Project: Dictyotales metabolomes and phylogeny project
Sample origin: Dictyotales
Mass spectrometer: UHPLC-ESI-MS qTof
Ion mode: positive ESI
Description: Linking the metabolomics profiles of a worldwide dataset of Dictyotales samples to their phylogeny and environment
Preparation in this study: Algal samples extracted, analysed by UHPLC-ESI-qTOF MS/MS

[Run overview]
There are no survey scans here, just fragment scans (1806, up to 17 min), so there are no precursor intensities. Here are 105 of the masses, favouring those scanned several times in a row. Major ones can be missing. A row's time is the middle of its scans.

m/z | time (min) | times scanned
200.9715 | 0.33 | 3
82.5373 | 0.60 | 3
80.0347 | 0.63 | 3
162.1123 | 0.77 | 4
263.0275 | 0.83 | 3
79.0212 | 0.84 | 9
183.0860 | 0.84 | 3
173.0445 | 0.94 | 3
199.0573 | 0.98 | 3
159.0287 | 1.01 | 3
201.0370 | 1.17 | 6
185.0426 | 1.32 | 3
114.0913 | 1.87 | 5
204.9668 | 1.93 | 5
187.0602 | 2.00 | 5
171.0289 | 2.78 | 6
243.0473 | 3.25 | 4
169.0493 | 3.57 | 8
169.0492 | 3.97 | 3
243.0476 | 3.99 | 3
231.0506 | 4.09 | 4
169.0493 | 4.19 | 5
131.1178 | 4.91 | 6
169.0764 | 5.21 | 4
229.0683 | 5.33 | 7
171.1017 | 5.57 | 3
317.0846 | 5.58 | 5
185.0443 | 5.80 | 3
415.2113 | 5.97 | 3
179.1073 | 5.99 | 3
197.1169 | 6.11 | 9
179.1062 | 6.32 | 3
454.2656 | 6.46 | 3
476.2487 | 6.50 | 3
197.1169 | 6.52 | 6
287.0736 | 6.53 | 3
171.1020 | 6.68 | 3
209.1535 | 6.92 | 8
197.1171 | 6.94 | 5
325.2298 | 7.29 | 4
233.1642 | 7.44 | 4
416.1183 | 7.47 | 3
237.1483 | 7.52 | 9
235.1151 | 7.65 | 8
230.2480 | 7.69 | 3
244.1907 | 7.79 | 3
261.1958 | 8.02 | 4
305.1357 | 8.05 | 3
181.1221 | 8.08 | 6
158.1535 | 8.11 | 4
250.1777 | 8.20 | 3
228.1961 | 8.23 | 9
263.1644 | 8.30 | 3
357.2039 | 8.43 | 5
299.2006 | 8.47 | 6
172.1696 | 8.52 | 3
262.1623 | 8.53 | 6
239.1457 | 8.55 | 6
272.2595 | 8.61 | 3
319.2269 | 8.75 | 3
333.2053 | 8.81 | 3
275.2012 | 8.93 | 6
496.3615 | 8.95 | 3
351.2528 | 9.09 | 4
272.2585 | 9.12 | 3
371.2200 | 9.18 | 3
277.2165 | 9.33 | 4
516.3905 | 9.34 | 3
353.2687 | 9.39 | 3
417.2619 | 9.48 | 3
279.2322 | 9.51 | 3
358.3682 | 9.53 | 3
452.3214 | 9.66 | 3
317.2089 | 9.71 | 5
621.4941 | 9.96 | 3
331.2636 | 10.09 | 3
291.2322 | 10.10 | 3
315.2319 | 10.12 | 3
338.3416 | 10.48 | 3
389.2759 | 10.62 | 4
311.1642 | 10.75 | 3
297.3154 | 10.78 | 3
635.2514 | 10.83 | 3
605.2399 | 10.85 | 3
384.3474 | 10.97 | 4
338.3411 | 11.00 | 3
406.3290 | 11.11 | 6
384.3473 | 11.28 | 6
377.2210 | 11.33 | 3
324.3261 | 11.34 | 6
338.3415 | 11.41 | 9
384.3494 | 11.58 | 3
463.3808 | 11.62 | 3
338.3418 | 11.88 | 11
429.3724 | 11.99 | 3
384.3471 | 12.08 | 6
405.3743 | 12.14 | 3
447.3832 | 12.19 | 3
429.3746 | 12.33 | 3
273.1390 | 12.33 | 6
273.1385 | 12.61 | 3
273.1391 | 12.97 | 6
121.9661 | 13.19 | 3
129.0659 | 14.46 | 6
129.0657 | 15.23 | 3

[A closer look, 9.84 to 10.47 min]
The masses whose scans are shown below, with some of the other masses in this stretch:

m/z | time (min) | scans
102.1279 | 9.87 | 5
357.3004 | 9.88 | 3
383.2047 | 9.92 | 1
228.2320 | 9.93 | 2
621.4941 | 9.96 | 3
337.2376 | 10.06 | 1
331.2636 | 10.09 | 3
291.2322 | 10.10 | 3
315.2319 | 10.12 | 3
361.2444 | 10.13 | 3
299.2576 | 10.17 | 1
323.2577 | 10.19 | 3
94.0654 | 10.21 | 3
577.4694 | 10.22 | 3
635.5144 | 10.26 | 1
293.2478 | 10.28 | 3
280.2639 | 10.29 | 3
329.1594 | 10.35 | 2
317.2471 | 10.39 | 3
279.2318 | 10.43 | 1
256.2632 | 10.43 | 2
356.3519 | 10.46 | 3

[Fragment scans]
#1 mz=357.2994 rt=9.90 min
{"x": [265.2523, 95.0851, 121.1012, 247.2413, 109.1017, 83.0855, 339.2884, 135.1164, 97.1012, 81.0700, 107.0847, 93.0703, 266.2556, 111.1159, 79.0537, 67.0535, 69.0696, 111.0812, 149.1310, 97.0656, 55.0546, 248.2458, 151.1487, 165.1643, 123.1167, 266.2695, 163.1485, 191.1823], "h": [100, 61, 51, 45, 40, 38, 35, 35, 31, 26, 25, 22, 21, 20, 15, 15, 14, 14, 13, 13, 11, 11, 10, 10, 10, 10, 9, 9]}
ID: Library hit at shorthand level: MG 18:1 | C21H40O4 | [M+H]+. Double-bond position and branching are not determined.

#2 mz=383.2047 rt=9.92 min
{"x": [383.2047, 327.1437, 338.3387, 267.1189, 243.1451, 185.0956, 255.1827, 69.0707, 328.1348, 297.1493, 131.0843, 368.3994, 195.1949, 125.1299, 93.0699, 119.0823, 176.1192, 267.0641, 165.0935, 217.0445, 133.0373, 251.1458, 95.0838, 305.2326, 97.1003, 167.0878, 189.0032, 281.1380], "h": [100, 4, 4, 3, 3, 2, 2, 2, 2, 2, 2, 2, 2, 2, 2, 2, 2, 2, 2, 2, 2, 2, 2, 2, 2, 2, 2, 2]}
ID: Best ion formula, uncertain: C18H32NaO7+. This spectrum alone may not be enough to confirm it.

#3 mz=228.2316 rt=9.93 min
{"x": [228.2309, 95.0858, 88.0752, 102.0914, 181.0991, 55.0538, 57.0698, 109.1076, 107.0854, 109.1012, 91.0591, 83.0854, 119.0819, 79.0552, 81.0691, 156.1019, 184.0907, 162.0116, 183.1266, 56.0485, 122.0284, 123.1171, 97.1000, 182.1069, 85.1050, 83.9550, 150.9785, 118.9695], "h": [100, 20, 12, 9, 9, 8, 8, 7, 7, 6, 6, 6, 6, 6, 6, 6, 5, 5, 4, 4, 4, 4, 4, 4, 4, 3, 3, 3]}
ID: Best ion formula, uncertain: C14H30NO+.

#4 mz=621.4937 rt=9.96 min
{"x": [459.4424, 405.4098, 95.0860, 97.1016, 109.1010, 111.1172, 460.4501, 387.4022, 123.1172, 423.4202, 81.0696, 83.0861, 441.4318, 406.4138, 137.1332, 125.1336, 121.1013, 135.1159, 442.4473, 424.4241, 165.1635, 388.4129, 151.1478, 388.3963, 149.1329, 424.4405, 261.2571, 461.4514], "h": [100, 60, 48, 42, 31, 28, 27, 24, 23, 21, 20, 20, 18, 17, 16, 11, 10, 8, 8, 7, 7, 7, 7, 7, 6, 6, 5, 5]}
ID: C34H69O9+; most likely C34H68O9 as [M+H]+. No structure assigned. (p = 0.94).
Candidates for C34H68O9 [M+H]+, with the chance of each: CC(O)CC(O)CCCCCCCCCCCCCCCCCCCCCC(O)CCOC1OC(CO)C(O)C(O)C1O (0.52); other (0.48)

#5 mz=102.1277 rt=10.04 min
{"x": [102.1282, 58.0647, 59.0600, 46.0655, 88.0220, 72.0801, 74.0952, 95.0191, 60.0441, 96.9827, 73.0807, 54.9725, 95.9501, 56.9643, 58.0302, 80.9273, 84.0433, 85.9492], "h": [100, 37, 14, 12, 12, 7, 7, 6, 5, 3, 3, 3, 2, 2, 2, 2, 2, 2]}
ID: Tentatively Triethylamine, CCN(CC)CC (C6H15N, [M+H]+). (p = 0.63).
Candidates for C6H15N [M+H]+, with the chance of each: Triethylamine, CCN(CC)CC (0.63); other (0.37)

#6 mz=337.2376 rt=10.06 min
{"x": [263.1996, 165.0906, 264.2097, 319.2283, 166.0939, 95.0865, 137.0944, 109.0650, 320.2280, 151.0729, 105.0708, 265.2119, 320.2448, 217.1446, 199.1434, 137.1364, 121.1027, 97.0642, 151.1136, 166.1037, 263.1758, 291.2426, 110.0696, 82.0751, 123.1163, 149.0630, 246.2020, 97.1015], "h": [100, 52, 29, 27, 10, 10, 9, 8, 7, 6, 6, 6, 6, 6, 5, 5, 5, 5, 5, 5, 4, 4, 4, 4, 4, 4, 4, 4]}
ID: Composition C20H33O4+; not identified further. (p = 0.98)

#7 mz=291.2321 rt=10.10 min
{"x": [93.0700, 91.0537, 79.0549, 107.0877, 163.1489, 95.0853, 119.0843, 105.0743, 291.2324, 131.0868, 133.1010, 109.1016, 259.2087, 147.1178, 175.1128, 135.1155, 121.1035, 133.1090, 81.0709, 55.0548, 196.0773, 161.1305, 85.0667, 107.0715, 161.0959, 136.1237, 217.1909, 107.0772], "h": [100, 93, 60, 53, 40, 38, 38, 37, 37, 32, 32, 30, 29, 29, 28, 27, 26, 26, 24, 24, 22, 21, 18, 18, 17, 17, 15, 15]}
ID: Composition C19H31O2+; not identified further.

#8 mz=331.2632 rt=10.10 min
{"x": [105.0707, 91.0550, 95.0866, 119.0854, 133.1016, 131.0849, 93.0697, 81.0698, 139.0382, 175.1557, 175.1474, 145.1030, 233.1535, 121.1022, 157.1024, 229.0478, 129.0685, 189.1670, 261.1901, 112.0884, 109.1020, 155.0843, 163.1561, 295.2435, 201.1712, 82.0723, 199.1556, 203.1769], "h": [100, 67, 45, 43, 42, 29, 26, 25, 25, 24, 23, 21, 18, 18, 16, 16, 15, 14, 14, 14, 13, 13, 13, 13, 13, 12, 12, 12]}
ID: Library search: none. No formula scored well. Neutral losses: 2 H2O to 295.2435. Fragments with one fitting formula: 133.1016 C10H13+, 131.0849 C10H11+, 119.0854 C9H11+, 105.0707 C8H9+, 91.0550 C7H7+.

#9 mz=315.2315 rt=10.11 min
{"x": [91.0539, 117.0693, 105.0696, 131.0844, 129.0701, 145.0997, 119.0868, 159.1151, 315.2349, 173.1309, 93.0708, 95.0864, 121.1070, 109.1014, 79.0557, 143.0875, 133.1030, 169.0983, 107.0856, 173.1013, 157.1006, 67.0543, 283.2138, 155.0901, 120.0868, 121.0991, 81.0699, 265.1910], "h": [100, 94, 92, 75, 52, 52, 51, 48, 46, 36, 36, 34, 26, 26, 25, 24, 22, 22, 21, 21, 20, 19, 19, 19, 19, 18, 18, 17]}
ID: Composition C21H31O2+; not identified further.

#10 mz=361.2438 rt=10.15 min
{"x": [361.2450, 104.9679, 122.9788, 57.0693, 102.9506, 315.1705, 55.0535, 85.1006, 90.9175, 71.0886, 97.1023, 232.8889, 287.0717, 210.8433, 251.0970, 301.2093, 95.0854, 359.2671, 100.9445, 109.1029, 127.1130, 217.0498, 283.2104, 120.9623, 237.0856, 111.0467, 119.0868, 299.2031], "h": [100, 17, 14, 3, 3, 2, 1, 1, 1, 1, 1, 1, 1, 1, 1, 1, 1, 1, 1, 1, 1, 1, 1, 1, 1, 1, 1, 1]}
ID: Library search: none. No formula scored well. Fragments with one fitting formula: 95.0854 C7H11+, 85.1006 C6H13+, 57.0693 C4H9+, 55.0535 C4H7+.

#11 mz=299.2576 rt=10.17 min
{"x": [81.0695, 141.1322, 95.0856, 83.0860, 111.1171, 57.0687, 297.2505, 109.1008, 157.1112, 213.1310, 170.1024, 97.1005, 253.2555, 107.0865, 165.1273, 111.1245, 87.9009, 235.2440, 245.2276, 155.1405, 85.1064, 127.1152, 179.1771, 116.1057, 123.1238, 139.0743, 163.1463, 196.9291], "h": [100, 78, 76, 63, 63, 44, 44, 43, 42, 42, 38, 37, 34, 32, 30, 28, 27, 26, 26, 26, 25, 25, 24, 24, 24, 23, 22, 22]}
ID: Composition C18H35O3+; not identified further. Some main peaks are unassigned, so the spectrum may be mixed.

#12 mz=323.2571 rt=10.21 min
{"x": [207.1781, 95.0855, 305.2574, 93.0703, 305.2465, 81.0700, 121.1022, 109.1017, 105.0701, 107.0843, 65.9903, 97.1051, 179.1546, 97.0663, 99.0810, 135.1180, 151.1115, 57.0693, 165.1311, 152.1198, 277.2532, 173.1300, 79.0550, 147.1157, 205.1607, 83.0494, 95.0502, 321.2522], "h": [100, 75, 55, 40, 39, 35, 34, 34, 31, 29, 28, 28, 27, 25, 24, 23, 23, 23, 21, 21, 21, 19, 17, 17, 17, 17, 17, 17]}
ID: Composition C20H35O3+; not identified further.

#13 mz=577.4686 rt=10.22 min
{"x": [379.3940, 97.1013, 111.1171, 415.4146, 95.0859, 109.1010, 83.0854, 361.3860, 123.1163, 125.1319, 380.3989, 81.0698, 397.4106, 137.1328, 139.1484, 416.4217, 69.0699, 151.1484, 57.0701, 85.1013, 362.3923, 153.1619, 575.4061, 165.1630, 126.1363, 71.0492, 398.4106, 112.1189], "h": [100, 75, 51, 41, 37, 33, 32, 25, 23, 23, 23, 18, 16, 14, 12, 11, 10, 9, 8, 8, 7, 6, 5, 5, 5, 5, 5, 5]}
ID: Level 3: C32H64O8 | [M+H]+ | CC(O)CCCCCCCCCCCCCCCCCCCCCC(O)CCOC1OC(CO)C(O)C(O)C1O or isomer The spectrum does not place double bonds or branches.

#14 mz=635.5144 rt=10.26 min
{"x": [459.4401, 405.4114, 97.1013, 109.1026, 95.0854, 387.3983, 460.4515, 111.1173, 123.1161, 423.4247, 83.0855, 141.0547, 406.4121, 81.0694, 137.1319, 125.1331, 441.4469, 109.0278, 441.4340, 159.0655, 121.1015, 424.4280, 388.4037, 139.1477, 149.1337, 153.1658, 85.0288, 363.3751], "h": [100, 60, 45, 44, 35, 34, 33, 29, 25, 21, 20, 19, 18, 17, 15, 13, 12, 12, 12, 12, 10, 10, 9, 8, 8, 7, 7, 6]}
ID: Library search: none. Tentative formulas, best first: C41H67N2O3+, score 0.20. Fragments with one fitting formula: 123.1161 C9H15+, 111.1173 C8H15+, 97.1013 C7H13+, 95.0854 C7H11+, 83.0855 C6H11+.

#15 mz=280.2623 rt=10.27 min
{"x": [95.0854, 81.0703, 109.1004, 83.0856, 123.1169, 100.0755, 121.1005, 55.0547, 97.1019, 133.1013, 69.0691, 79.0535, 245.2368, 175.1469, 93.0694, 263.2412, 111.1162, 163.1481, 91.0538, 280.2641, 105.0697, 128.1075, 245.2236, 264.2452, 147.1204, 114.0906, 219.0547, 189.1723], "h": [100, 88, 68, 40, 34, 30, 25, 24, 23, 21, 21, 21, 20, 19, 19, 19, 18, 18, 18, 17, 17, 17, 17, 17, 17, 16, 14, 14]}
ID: A weak lead: FA 18:2 amide, C18H33NO, [M+H]+. (p = 0.65)

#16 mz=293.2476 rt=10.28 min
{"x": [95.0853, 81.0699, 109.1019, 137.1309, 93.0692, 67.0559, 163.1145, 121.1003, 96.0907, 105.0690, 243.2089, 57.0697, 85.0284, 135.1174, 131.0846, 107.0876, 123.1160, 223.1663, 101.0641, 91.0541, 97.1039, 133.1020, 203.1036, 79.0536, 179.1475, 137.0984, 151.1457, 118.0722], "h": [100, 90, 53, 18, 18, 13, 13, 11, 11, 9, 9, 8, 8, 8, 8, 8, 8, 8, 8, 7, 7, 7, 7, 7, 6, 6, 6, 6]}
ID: A weak lead: FA 18:3 methyl ester, C19H32O2, [M+H]+. (p = 0.51)

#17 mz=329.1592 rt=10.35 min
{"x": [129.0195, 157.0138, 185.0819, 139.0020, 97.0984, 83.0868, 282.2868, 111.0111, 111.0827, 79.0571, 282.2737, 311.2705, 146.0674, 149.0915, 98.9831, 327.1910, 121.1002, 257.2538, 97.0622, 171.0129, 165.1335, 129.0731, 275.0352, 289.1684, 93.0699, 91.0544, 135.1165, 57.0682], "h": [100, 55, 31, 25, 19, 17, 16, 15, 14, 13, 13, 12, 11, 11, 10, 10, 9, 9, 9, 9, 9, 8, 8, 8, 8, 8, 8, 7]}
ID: C16H25O7+; most likely C16H24O7 as [M+H]+. No structure assigned.

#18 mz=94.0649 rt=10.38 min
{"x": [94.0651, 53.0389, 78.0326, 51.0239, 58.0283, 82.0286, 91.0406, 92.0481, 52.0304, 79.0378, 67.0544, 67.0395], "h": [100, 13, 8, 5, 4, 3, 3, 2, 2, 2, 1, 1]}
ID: Composition C6H8N+; not identified further. This scan alone may not settle the call.

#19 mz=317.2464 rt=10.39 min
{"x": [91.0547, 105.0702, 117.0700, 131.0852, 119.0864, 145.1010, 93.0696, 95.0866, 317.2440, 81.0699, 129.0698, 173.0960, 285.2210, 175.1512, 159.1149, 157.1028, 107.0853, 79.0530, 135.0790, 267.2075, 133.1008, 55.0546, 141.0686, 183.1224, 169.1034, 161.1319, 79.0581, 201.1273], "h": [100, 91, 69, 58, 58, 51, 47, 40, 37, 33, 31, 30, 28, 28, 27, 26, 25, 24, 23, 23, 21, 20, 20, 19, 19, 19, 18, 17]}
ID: Composition C21H33O2+; not identified further. (p = 1.00)

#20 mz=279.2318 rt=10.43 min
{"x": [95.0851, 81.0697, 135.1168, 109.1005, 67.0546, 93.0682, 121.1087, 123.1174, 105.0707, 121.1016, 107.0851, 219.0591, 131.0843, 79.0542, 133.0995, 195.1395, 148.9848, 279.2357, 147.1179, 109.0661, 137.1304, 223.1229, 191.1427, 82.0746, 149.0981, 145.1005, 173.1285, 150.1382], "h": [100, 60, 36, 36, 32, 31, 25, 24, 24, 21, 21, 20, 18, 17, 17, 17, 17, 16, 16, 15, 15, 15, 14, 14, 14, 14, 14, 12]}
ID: Composition C18H31O2+; not identified further. (p = 1.00) Likely class: Fatty Acyls.

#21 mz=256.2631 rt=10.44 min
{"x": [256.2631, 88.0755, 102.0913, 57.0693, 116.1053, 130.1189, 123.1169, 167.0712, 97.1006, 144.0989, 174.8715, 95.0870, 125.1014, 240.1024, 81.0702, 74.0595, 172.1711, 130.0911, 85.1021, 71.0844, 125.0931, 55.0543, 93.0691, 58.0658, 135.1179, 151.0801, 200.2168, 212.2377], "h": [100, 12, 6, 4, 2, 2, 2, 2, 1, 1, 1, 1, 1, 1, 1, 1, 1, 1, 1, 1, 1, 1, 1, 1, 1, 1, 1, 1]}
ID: Likely Palmitamide, CCCCCCCCCCCCCCCC(N)=O or a close isomer (C16H33NO, [M+H]+). (p = 0.74).
Candidates for C16H33NO [M+H]+, with the chance of each: Palmitamide, CCCCCCCCCCCCCCCC(N)=O (0.35); other (0.65)

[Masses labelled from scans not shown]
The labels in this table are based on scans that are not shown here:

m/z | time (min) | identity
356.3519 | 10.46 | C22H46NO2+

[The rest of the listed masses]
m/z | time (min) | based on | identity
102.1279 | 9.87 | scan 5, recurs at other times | tentatively Triethylamine, C6H15N [M+H]+, usually a lab contaminant (perhaps background, or a peak's tail)
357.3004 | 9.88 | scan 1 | putatively MG 18:1, C21H40O4 [M+H]+
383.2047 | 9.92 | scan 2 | tentatively C18H32NaO7+
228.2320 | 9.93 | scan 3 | tentatively C14H30NO+
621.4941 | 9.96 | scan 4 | probably C34H68O9 [M+H]+
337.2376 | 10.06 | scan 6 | C20H33O4+
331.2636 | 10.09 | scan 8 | unlabelled
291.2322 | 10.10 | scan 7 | probably C19H31O2+
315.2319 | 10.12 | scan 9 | probably C21H31O2+
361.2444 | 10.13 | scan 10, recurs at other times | unlabelled (perhaps background, or a peak's tail)
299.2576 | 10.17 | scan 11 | probably C18H35O3+ (the spectrum may be mixed)
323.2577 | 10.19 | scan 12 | probably C20H35O3+
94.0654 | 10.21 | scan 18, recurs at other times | probably C6H8N+ (perhaps background, or a peak's tail)
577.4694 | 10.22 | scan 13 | tentatively CC(O)CCCCCCCCCCCCCCCCCCCCCC(O)CCOC1OC(CO)C(O)C(O)C1O or an isomer, C32H64O8 [M+H]+
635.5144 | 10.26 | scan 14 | unlabelled
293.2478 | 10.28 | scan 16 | tentatively FA 18:3 methyl ester, C19H32O2 [M+H]+
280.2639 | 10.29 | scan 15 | tentatively FA 18:2 amide, C18H33NO [M+H]+
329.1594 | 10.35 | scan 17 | probably C16H24O7 [M+H]+
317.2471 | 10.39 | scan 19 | C21H33O2+
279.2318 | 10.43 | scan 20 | C18H31O2+
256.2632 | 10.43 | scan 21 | likely Palmitamide or an isomer, C16H33NO [M+H]+, usually a lab contaminant